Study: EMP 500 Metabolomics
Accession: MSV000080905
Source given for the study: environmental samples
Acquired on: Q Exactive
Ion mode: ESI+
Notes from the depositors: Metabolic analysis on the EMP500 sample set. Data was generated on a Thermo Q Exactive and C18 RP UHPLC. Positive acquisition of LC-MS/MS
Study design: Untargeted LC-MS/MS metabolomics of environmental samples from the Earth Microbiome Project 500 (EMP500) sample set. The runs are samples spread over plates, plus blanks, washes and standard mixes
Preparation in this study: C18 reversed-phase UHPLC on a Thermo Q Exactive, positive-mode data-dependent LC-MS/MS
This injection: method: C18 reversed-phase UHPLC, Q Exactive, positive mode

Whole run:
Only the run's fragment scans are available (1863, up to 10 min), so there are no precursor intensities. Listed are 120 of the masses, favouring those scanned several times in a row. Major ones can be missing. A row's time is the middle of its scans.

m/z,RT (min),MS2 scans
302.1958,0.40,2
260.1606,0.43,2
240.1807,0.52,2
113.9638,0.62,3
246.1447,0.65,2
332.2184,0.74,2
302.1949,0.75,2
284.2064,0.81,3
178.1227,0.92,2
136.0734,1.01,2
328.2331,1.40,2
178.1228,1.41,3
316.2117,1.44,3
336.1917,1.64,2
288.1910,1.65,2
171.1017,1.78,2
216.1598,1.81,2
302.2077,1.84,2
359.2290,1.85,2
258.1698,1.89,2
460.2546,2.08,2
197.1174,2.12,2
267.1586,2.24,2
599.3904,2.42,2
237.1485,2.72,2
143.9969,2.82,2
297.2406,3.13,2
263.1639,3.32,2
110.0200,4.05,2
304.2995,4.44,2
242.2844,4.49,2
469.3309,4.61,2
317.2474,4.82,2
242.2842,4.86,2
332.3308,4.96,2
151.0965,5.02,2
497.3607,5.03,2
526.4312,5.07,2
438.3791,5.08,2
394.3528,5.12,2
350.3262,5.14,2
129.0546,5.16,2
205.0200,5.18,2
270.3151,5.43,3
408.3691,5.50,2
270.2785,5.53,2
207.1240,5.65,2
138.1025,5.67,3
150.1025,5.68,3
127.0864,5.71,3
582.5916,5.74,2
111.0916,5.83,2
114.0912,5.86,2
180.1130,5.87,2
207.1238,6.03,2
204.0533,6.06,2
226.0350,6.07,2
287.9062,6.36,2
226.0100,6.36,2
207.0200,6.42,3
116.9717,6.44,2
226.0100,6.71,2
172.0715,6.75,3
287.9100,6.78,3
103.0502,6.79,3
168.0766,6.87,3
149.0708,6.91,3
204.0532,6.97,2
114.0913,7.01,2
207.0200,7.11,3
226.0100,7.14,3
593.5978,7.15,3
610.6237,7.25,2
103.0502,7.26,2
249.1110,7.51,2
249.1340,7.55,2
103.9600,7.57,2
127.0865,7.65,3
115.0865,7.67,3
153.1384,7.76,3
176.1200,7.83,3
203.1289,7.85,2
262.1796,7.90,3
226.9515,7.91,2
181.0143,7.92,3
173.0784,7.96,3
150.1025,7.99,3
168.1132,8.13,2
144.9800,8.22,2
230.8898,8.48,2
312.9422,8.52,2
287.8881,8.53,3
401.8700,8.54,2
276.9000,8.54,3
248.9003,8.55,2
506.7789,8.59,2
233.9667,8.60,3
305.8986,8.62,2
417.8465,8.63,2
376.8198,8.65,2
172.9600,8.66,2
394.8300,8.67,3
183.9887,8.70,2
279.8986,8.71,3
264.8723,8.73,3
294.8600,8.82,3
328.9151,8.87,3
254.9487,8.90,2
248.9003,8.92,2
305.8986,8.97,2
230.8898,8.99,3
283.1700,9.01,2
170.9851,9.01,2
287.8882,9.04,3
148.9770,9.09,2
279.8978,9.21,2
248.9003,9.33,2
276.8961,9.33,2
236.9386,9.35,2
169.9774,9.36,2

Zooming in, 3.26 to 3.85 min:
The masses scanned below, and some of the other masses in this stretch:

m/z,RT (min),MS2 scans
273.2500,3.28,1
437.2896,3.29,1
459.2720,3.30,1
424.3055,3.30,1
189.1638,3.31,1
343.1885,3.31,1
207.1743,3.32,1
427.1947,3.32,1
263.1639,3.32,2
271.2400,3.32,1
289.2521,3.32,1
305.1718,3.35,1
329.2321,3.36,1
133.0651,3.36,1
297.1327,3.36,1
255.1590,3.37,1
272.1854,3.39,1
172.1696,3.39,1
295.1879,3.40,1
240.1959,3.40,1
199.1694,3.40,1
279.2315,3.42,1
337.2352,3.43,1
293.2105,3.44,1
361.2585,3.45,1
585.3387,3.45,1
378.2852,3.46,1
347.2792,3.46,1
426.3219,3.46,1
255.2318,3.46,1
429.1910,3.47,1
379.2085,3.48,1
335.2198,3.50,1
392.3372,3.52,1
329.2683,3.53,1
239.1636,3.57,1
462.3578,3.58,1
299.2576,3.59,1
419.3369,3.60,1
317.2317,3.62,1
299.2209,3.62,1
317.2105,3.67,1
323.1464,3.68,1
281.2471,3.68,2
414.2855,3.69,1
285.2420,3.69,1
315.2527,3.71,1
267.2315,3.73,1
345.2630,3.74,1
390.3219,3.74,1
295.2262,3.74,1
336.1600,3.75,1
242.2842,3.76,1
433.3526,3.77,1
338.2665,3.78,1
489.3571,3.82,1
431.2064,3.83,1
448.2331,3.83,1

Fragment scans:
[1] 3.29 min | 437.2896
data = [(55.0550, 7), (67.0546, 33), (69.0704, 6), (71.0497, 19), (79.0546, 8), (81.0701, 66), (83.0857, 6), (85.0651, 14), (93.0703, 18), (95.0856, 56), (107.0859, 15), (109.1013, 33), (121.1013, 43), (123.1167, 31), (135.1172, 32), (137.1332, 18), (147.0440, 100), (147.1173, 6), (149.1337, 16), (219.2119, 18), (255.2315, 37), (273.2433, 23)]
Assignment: Ion C25H41O6+, likely [M+H]+ of C25H40O6; structure open.
Possible structures for C25H40O6 [M+H]+ (probability):
- O=C(C=Cc1ccc(O)cc1)OC(CCCCCCO)CCCCCCCC(O)CO (in silico), p=0.15
- not listed, p=0.85
Peak assignments:
- 55.0550 C4H7+
- 67.0546 C5H7+
- 69.0704 C5H9+
- 71.0497 C4H7O+
- 79.0546 C6H7+
- 81.0701 C6H9+
- 83.0857 C6H11+
- 85.0651 C5H9O+
- 93.0703 C7H9+
- 95.0856 C7H11+
- 107.0859 C8H11+
- 109.1013 C8H13+
- 121.1013 C9H13+
- 123.1167 C9H15+
- 135.1172 C10H15+
- 137.1332 C10H17+
- 147.0440 C9H7O2+
- 147.1173 C11H15+
- 219.2119 C16H27+
- 255.2315 C16H31O2+
- 273.2433 C16H33O3+

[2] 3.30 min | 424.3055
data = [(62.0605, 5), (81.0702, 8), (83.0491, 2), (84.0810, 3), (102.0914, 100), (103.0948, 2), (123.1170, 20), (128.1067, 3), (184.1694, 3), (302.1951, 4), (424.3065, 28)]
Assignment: Composition C24H42NO5+; not identified further.
Peak assignments:
- 62.0605 C2H8NO+
- 81.0702 C6H9+
- 102.0914 C5H12NO+
- 123.1170 C9H15+
- 424.3065 precursor

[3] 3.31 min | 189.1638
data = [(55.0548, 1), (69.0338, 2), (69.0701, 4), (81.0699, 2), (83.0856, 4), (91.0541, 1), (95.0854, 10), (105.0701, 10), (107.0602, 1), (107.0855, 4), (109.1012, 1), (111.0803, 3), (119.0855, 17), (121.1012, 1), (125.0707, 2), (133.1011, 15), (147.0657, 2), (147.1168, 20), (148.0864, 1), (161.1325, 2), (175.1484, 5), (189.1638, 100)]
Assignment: Composition C14H21+; not identified further.
Peak assignments:
- 55.0548 C4H7+
- 69.0701 C5H9+
- 81.0699 C6H9+
- 83.0856 C6H11+
- 91.0541 C7H7+ (C7H14 lost)
- 95.0854 C7H11+ (C7H10 lost)
- 105.0701 C8H9+ (C6H12 lost)
- 107.0855 C8H11+ (C6H10 lost)
- 109.1012 C8H13+ (C6H8 lost)
- 119.0855 C9H11+ (C5H10 lost)
- 121.1012 C9H13+ (C5H8 lost)
- 133.1011 C10H13+ (C4H8 lost)
- 147.1168 C11H15+ (C3H6 lost)
- 161.1325 C12H17+ (C2H4 lost)
- 175.1484 C13H19+ (CH2 lost)
- 189.1638 precursor

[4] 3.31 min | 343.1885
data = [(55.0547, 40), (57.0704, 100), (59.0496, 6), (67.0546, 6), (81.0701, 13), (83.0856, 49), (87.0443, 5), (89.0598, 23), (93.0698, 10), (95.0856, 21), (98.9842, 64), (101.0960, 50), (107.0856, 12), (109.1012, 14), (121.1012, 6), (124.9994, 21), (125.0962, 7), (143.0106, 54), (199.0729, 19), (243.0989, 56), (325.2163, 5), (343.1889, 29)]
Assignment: Ion C14H32O7P+, likely [M+H]+ of C14H31O7P; structure open.
Peak assignments:
- 55.0547 C4H7+
- 57.0704 C4H9+
- 59.0496 C3H7O+
- 67.0546 C5H7+
- 81.0701 C6H9+
- 83.0856 C6H11+
- 87.0443 C4H7O2+
- 89.0598 C4H9O2+
- 93.0698 C7H9+
- 95.0856 C7H11+
- 98.9842 H4O4P+
- 101.0960 C6H13O+
- 107.0856 C8H11+
- 109.1012 C8H13+
- 121.1012 C9H13+
- 124.9994 C2H6O4P+
- 125.0962 C8H13O+
- 143.0106 C2H8O5P+
- 199.0729 C6H16O5P+
- 243.0989 C8H20O6P+
- 343.1889 precursor

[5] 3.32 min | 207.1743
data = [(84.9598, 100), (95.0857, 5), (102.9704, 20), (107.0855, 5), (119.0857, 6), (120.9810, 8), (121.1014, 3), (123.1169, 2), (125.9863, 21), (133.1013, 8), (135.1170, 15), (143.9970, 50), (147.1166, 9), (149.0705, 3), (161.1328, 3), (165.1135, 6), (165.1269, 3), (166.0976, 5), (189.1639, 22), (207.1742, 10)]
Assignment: Composition C14H23O+; not identified further. Some main peaks are unassigned, so the spectrum may be mixed.

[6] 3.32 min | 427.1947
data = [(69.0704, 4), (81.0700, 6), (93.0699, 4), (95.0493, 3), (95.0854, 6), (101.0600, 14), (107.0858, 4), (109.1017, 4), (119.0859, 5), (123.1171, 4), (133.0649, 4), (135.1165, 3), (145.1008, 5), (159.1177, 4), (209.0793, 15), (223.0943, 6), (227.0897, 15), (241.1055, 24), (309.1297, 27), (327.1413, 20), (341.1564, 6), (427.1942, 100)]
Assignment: Ion C19H32NaO9+, likely [M+Na]+ of C19H32O9; structure open.
Peak assignments:
- 69.0704 C5H9+
- 81.0700 C6H9+
- 93.0699 C7H9+
- 95.0493 C6H7O+
- 95.0854 C7H11+
- 101.0600 C5H9O2+
- 107.0858 C8H11+
- 109.1017 C8H13+
- 119.0859 C9H11+
- 123.1171 C9H15+
- 133.0649 C9H9O+
- 135.1165 C10H15+
- 145.1008 C11H13+
- 159.1177 C12H15+
- 209.0793 C9H14NaO4+
- 223.0943 C10H16NaO4+
- 227.0897 C9H16NaO5+
- 241.1055 C10H18NaO5+
- 309.1297 C14H22NaO6+
- 327.1413 C14H24NaO7+
- 341.1564 C15H26NaO7+ (C4H6O2 lost)
- 427.1942 precursor

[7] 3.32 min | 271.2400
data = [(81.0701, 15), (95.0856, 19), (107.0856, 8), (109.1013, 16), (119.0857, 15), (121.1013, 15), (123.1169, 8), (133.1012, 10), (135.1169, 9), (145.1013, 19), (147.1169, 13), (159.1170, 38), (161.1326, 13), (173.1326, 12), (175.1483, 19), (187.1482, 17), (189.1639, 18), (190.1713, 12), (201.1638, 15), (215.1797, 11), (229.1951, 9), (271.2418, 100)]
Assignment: Composition C20H31+; not identified further.
Peak assignments:
- 81.0701 C6H9+
- 95.0856 C7H11+
- 107.0856 C8H11+
- 109.1013 C8H13+
- 119.0857 C9H11+
- 121.1013 C9H13+
- 123.1169 C9H15+
- 133.1012 C10H13+
- 135.1169 C10H15+
- 145.1013 C11H13+
- 147.1169 C11H15+
- 159.1170 C12H15+
- 161.1326 C12H17+
- 173.1326 C13H17+ (C7H14 lost)
- 175.1483 C13H19+ (C7H12 lost)
- 187.1482 C14H19+ (C6H12 lost)
- 189.1639 C14H21+ (C6H10 lost)
- 190.1713 C14H22+•
- 201.1638 C15H21+ (C5H10 lost)
- 215.1797 C16H23+ (C4H8 lost)
- 229.1951 C17H25+ (C3H6 lost)
- 271.2418 precursor

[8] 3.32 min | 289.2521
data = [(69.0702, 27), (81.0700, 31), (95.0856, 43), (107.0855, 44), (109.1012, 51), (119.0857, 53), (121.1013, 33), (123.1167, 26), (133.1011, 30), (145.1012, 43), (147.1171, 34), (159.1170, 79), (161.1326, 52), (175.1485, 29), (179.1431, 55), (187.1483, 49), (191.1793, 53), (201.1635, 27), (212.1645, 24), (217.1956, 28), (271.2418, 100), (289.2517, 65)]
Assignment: Composition C20H33O+; not identified further.
Peak assignments:
- 69.0702 C5H9+
- 81.0700 C6H9+
- 95.0856 C7H11+
- 107.0855 C8H11+
- 109.1012 C8H13+
- 119.0857 C9H11+
- 121.1013 C9H13+
- 123.1167 C9H15+
- 133.1011 C10H13+
- 145.1012 C11H13+
- 147.1171 C11H15+
- 159.1170 C12H15+
- 161.1326 C12H17+
- 175.1485 C13H19+
- 179.1431 C12H19O+
- 187.1483 C14H19+
- 191.1793 C14H23+ (C6H10O lost)
- 201.1635 C15H21+ (C5H12O lost)
- 217.1956 C16H25+ (C4H8O lost)
- 271.2418 C20H31+ (H2O lost)
- 289.2517 precursor

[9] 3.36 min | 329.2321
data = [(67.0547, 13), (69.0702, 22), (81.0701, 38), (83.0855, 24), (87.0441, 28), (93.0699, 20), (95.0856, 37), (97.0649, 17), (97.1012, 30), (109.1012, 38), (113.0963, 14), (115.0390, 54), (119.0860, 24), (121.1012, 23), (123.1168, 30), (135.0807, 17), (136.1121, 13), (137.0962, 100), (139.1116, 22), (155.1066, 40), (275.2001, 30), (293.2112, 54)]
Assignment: Composition C18H33O5+; not identified further.
Peak assignments:
- 67.0547 C5H7+
- 69.0702 C5H9+
- 81.0701 C6H9+
- 83.0855 C6H11+
- 87.0441 C4H7O2+
- 93.0699 C7H9+
- 95.0856 C7H11+
- 97.0649 C6H9O+
- 97.1012 C7H13+
- 109.1012 C8H13+
- 113.0963 C7H13O+
- 115.0390 C5H7O3+
- 119.0860 C9H11+
- 121.1012 C9H13+
- 123.1168 C9H15+
- 135.0807 C9H11O+
- 137.0962 C9H13O+
- 139.1116 C9H15O+
- 155.1066 C9H15O2+
- 275.2001 C18H27O2+ (3 H2O lost)
- 293.2112 C18H29O3+ (2 H2O lost)

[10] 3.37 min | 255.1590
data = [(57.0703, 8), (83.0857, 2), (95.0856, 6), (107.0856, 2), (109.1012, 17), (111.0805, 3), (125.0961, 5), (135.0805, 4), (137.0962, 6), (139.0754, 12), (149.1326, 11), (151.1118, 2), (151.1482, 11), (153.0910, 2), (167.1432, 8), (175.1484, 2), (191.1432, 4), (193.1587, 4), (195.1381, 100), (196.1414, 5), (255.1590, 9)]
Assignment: Composition C14H23O4+; not identified further.
Peak assignments:
- 57.0703 C4H9+
- 95.0856 C7H11+
- 109.1012 C8H13+
- 125.0961 C8H13O+
- 137.0962 C9H13O+
- 139.0754 C8H11O2+
- 149.1326 C11H17+
- 151.1482 C11H19+
- 167.1432 C11H19O+ (C3H4O3 lost)
- 191.1432 C13H19O+ (CH2O2 + H2O lost)
- 193.1587 C13H21O+ (CH2O3 lost)
- 195.1381 C12H19O2+ (C2H4O2 lost)
- 255.1590 precursor

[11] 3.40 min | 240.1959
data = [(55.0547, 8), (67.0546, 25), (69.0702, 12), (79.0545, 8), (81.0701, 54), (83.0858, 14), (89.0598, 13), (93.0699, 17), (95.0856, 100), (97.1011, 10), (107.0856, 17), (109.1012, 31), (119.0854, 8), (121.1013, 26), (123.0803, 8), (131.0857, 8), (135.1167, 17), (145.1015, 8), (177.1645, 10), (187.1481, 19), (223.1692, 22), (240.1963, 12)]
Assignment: Composition C14H26NO2+; not identified further.
Peak assignments:
- 55.0547 C4H7+
- 67.0546 C5H7+
- 69.0702 C5H9+
- 79.0545 C6H7+
- 81.0701 C6H9+
- 83.0858 C6H11+
- 93.0699 C7H9+
- 95.0856 C7H11+
- 97.1011 C7H13+
- 107.0856 C8H11+
- 109.1012 C8H13+
- 119.0854 C9H11+
- 121.1013 C9H13+
- 123.0803 C8H11O+
- 131.0857 C10H11+
- 135.1167 C10H15+
- 145.1015 C11H13+
- 177.1645 C13H21+ (CH5NO2 lost)
- 187.1481 C14H19+ (2 H2O + NH3 lost)
- 223.1692 C14H23O2+ (NH3 lost)
- 240.1963 precursor

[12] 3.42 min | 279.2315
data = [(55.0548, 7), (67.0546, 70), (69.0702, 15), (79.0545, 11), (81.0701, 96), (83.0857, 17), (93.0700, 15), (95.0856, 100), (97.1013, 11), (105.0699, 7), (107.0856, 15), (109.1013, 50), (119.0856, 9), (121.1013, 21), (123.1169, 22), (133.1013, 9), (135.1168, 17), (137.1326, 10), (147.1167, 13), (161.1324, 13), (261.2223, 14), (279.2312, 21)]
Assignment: Composition C18H31O2+; not identified further.
Peak assignments:
- 55.0548 C4H7+
- 67.0546 C5H7+
- 69.0702 C5H9+
- 79.0545 C6H7+
- 81.0701 C6H9+
- 83.0857 C6H11+
- 93.0700 C7H9+
- 95.0856 C7H11+
- 97.1013 C7H13+
- 105.0699 C8H9+
- 107.0856 C8H11+
- 109.1013 C8H13+
- 119.0856 C9H11+
- 121.1013 C9H13+
- 123.1169 C9H15+
- 133.1013 C10H13+
- 135.1168 C10H15+
- 137.1326 C10H17+
- 147.1167 C11H15+
- 161.1324 C12H17+
- 261.2223 C18H29O+ (H2O lost)
- 279.2312 precursor

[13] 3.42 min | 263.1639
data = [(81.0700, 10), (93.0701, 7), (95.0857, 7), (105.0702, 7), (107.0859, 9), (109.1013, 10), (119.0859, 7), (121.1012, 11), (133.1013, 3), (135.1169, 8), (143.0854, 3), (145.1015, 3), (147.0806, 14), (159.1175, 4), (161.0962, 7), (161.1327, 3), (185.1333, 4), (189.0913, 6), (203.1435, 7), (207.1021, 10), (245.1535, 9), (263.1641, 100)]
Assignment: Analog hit: Walleminone | C=C1CC(O)C(O)C(C)C(=O)CC2C1CC2(C)C | [M+H-H2O]+ | delta +27.9949 | +CO. Ion formula C16H23O3+. The scaffold is a hypothesis.
Peak assignments:
- 81.0700 C6H9+
- 93.0701 C7H9+
- 95.0857 C7H11+
- 105.0702 C8H9+
- 107.0859 C8H11+
- 109.1013 C8H13+
- 119.0859 C9H11+
- 121.1012 C9H13+
- 133.1013 C10H13+
- 135.1169 C10H15+
- 143.0854 C11H11+
- 145.1015 C11H13+
- 147.0806 C10H11O+
- 159.1175 C12H15+
- 161.0962 C11H13O+
- 161.1327 C12H17+
- 189.0913 C12H13O2+ (C4H10O lost)
- 203.1435 C14H19O+ (C2H4O2 lost)
- 245.1535 C16H21O2+ (H2O lost)
- 263.1641 precursor

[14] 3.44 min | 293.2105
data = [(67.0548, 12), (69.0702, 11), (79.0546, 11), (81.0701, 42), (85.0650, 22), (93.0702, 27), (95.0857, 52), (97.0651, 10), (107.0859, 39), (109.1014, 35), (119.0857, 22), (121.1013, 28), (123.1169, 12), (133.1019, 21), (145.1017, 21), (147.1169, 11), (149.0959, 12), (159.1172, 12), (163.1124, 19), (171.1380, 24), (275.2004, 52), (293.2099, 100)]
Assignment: Composition C18H29O3+; not identified further. Class: Fatty Acyls.
Peak assignments:
- 67.0548 C5H7+
- 69.0702 C5H9+
- 79.0546 C6H7+
- 81.0701 C6H9+
- 85.0650 C5H9O+
- 93.0702 C7H9+
- 95.0857 C7H11+
- 97.0651 C6H9O+
- 107.0859 C8H11+
- 109.1014 C8H13+
- 119.0857 C9H11+
- 121.1013 C9H13+
- 123.1169 C9H15+
- 133.1019 C10H13+
- 145.1017 C11H13+
- 147.1169 C11H15+
- 149.0959 C10H13O+
- 159.1172 C12H15+
- 163.1124 C11H15O+
- 171.1380 C10H19O2+
- 275.2004 C18H27O2+ (H2O lost)
- 293.2099 precursor

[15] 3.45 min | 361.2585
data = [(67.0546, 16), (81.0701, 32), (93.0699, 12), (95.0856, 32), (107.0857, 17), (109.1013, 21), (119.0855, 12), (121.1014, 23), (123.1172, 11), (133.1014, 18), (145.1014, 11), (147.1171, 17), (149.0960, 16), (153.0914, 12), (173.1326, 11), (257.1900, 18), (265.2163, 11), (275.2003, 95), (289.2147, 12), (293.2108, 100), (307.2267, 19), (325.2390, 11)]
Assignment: Ion C19H37O6+, likely [M+H]+ of C19H36O6; structure open. Class: Fatty Acyls.
Peak assignments:
- 67.0546 C5H7+
- 81.0701 C6H9+
- 93.0699 C7H9+
- 95.0856 C7H11+
- 107.0857 C8H11+
- 109.1013 C8H13+
- 119.0855 C9H11+
- 121.1014 C9H13+
- 123.1172 C9H15+
- 133.1014 C10H13+
- 145.1014 C11H13+
- 147.1171 C11H15+
- 149.0960 C10H13O+
- 153.0914 C9H13O2+
- 173.1326 C13H17+
- 257.1900 C18H25O+
- 265.2163 C17H29O2+
- 275.2003 C18H27O2+
- 293.2108 C18H29O3+
- 307.2267 C19H31O3+ (3 H2O lost)
- 325.2390 C19H33O4+ (2 H2O lost)

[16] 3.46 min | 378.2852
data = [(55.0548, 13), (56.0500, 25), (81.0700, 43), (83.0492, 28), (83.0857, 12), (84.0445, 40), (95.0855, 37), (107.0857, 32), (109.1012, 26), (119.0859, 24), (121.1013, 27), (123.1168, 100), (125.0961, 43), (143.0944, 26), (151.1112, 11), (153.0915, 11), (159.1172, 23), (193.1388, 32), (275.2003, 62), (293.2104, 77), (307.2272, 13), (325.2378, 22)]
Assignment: Comes out with scan 15, and the two masses fit one molecule, C19H36O6, as [M+H]+ there and [M+NH4]+ here. The ion is then C19H40NO6+.
Peak assignments:
- 55.0548 C4H7+
- 81.0700 C6H9+
- 83.0492 C5H7O+
- 83.0857 C6H11+
- 95.0855 C7H11+
- 107.0857 C8H11+
- 109.1012 C8H13+
- 119.0859 C9H11+
- 121.1013 C9H13+
- 123.1168 C9H15+
- 125.0961 C8H13O+
- 151.1112 C10H15O+
- 153.0915 C9H13O2+
- 159.1172 C12H15+
- 275.2003 C18H27O2+
- 293.2104 C18H29O3+
- 307.2272 C19H31O3+
- 325.2378 C19H33O4+ (2 H2O + NH3 lost)

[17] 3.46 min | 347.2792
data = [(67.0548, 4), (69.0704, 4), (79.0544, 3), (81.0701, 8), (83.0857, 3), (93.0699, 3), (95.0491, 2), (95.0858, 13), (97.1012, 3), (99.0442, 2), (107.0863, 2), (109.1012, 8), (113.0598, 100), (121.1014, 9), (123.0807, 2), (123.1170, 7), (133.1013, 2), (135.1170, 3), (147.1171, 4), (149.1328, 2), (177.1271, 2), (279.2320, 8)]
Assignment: Ion C19H39O5+, likely [M+H]+ of C19H38O5; structure open. Class: Fatty Acyls.
Peak assignments:
- 81.0701 C6H9+
- 95.0858 C7H11+
- 109.1012 C8H13+
- 113.0598 C6H9O2+
- 121.1014 C9H13+
- 123.1170 C9H15+
- 279.2320 C18H31O2+

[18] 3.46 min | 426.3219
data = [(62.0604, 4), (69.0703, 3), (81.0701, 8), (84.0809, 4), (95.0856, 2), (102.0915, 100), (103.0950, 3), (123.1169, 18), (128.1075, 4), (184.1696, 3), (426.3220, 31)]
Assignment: Ion formula probably C24H44NO5+.
Peak assignments:
- 81.0701 C6H9+
- 102.0915 C5H12NO+
- 123.1169 C9H15+
- 128.1075 C7H14NO+
- 426.3220 precursor

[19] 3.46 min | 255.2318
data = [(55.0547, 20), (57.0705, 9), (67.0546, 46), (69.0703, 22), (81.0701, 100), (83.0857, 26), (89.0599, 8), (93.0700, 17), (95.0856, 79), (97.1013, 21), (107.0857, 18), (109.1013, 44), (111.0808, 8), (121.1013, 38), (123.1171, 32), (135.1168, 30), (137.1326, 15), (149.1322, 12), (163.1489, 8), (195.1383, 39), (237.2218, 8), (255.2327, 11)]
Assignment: Composition C16H31O2+; not identified further.
Peak assignments:
- 55.0547 C4H7+
- 57.0705 C4H9+
- 67.0546 C5H7+
- 69.0703 C5H9+
- 81.0701 C6H9+
- 83.0857 C6H11+
- 93.0700 C7H9+
- 95.0856 C7H11+
- 97.1013 C7H13+
- 107.0857 C8H11+
- 109.1013 C8H13+
- 111.0808 C7H11O+
- 121.1013 C9H13+
- 123.1171 C9H15+
- 135.1168 C10H15+
- 137.1326 C10H17+
- 237.2218 C16H29O+ (H2O lost)
- 255.2327 precursor

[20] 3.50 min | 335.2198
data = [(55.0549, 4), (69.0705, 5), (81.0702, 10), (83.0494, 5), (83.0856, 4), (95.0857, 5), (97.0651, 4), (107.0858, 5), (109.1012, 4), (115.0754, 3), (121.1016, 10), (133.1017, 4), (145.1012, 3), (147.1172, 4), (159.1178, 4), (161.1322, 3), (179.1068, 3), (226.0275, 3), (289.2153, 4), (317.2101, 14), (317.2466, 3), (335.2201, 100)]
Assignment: Composition C18H32NaO4+; not identified further. Another ion of the same compound would help confirm this.
Peak assignments:
- 55.0549 C4H7+
- 69.0705 C5H9+
- 81.0702 C6H9+
- 83.0494 C5H7O+
- 83.0856 C6H11+
- 95.0857 C7H11+
- 97.0651 C6H9O+
- 107.0858 C8H11+
- 109.1012 C8H13+
- 115.0754 C6H11O2+
- 121.1016 C9H13+
- 133.1017 C10H13+
- 145.1012 C11H13+
- 147.1172 C11H15+
- 159.1178 C12H15+
- 161.1322 C12H17+
- 179.1068 C11H15O2+
- 289.2153 C17H30NaO2+ (CH2O2 lost)
- 317.2101 C18H30NaO3+ (H2O lost)
- 335.2201 precursor

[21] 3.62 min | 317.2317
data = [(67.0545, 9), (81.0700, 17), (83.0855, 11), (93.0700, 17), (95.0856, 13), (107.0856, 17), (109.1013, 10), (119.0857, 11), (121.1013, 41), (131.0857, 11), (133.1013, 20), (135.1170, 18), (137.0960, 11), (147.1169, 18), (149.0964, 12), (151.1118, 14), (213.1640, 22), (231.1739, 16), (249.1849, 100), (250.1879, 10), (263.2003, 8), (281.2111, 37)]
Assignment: Ion C17H33O5+, likely [M+H]+ of C17H32O5; structure open.
Peak assignments:
- 67.0545 C5H7+
- 81.0700 C6H9+
- 83.0855 C6H11+
- 93.0700 C7H9+
- 95.0856 C7H11+
- 107.0856 C8H11+
- 109.1013 C8H13+
- 119.0857 C9H11+
- 121.1013 C9H13+
- 131.0857 C10H11+
- 133.1013 C10H13+
- 135.1170 C10H15+
- 137.0960 C9H13O+
- 147.1169 C11H15+
- 149.0964 C10H13O+
- 151.1118 C10H15O+
- 213.1640 C16H21+
- 231.1739 C16H23O+
- 249.1849 C16H25O2+
- 263.2003 C17H27O2+ (3 H2O lost)
- 281.2111 C17H29O3+ (2 H2O lost)

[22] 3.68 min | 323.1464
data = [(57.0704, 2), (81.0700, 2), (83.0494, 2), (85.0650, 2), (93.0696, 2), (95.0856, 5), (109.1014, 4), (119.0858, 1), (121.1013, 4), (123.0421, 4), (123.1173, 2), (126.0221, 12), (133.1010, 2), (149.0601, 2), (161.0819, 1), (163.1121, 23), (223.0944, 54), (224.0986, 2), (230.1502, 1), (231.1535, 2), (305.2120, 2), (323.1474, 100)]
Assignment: Ion C15H24NaO6+, likely [M+Na]+ of C15H24O6; structure open.
Peak assignments:
- 95.0856 C7H11+
- 109.1014 C8H13+
- 121.1013 C9H13+
- 123.0421 C5H8NaO2+
- 163.1121 C11H15O+
- 223.0944 C10H16NaO4+
- 323.1474 precursor

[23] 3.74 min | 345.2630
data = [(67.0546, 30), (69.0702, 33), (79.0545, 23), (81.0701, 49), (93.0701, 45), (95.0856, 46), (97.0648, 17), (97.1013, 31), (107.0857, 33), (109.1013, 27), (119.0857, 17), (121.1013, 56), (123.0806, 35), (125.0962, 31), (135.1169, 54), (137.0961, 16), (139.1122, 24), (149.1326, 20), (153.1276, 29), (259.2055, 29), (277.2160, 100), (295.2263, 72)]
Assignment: Ion C19H37O5+, likely [M+H]+ of C19H36O5; structure open.
Peak assignments:
- 67.0546 C5H7+
- 69.0702 C5H9+
- 79.0545 C6H7+
- 81.0701 C6H9+
- 93.0701 C7H9+
- 95.0856 C7H11+
- 97.0648 C6H9O+
- 97.1013 C7H13+
- 107.0857 C8H11+
- 109.1013 C8H13+
- 119.0857 C9H11+
- 121.1013 C9H13+
- 123.0806 C8H11O+
- 125.0962 C8H13O+
- 135.1169 C10H15+
- 137.0961 C9H13O+
- 139.1122 C9H15O+
- 149.1326 C11H17+
- 153.1276 C10H17O+
- 259.2055 C18H27O+
- 277.2160 C18H29O2+
- 295.2263 C18H31O3+

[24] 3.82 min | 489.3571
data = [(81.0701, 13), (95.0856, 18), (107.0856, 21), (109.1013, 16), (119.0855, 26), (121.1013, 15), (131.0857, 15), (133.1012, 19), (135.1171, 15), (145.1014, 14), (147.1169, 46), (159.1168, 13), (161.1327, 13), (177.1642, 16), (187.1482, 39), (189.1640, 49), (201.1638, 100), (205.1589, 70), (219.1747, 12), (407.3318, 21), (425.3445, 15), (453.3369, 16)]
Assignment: Formula C30H48O5, ion [M+H]+. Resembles euscaphic acid (C1CC2(C(=O)O)CCC(C)C(C)(O)C2C2=CCC3C4(C)CC(O)C(O)C(C)(C)C4CCC3(C)C12C) but not peak for peak; possibly an isomer. The isomer arjunic acid (CC1(C)CCC2(C(=O)O)CCC3(C)C(=CCC4C5(C)CC(O)C(O)C(C)(C)C5CCC43C)C2C1O) fits about as well. Belongs to Lipids and lipid-like molecules / Prenol lipids.
Peak assignments:
- 107.0856 C8H11+
- 109.1013 C8H13+
- 119.0855 C9H11+
- 121.1013 C9H13+
- 131.0857 C10H11+
- 133.1012 C10H13+
- 135.1171 C10H15+
- 145.1014 C11H13+
- 147.1169 C11H15+
- 159.1168 C12H15+
- 161.1327 C12H17+
- 177.1642 C13H21+
- 187.1482 C14H19+
- 189.1640 C14H21+
- 201.1638 C15H21+
- 205.1589 C14H21O+
- 219.1747 C15H23O+
- 407.3318 C29H43O+
- 453.3369 C30H45O3+ (2 H2O lost)

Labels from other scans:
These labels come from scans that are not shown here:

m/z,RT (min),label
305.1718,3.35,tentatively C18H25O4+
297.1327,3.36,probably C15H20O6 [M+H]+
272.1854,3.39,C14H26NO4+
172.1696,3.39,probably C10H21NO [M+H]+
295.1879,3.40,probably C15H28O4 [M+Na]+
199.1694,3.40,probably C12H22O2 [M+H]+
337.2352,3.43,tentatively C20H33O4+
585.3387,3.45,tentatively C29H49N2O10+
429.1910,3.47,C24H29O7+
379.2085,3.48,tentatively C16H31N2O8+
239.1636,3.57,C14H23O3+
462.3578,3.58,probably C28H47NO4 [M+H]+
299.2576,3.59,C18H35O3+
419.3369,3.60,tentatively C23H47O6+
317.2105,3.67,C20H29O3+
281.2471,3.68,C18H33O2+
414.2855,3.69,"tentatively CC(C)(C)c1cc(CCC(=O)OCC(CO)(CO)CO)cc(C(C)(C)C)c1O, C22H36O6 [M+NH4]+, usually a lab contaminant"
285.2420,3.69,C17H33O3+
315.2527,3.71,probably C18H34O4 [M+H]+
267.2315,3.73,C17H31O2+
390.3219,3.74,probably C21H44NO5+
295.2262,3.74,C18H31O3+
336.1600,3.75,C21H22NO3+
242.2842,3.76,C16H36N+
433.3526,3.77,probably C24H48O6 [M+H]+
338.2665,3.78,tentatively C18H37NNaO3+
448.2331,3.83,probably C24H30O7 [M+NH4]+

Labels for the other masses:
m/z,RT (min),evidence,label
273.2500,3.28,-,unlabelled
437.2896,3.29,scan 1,probably C25H40O6 [M+H]+
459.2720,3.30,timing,probably [M+Na]+ of the molecule that gives 437.2896 (C25H40O6)
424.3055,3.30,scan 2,C24H42NO5+
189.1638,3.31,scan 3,C14H21+
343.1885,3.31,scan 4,probably C14H31O7P [M+H]+
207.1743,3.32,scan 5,probably C14H23O+ (the spectrum may be mixed)
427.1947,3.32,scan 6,probably C19H32O9 [M+Na]+
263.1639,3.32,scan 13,C16H23O3+
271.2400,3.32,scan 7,C20H31+
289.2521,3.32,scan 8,C20H33O+
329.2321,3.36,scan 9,C18H33O5+
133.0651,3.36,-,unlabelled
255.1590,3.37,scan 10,C14H23O4+
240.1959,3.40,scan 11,C14H26NO2+
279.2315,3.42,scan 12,C18H31O2+
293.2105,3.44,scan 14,C18H29O3+
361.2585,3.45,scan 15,probably C19H36O6 [M+H]+
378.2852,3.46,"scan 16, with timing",probably [M+NH4]+ of the molecule that gives 361.2585 (C19H36O6)
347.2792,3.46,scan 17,probably C19H38O5 [M+H]+
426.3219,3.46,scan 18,tentatively C24H44NO5+
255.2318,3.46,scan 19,C16H31O2+
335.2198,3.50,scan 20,probably C18H32NaO4+
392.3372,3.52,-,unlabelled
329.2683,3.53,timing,probably [M+H-H2O]+ of the molecule that gives 347.2792 (C19H38O5)
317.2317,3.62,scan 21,probably C17H32O5 [M+H]+
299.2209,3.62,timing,probably [M+H-H2O]+ of the molecule that gives 317.2317 (C17H32O5)
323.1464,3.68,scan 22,probably C15H24O6 [M+Na]+
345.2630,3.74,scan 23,probably C19H36O5 [M+H]+
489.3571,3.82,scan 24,"tentatively euscaphic acid or an isomer, C30H48O5 [M+H]+"
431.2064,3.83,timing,probably [M+H]+ of the molecule that gives 448.2331 (C24H30O7)

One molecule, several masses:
- At 3.29 min, 2 masses probably come from one molecule, C25H40O6: 437.2896 [M+H]+ and 459.2720 [M+Na]+.
- At 3.45 min, 2 masses probably come from one molecule, C19H36O6: 361.2585 [M+H]+ and 378.2852 [M+NH4]+.
- At 3.46 min, 2 masses probably come from one molecule, C19H38O5: 347.2792 [M+H]+ and 329.2683 [M+H-H2O]+.
- At 3.62 min, 2 masses probably come from one molecule, C17H32O5: 317.2317 [M+H]+ and 299.2209 [M+H-H2O]+.
- At 3.83 min, 2 masses probably come from one molecule, C24H30O7: 448.2331 [M+NH4]+ and 431.2064 [M+H]+.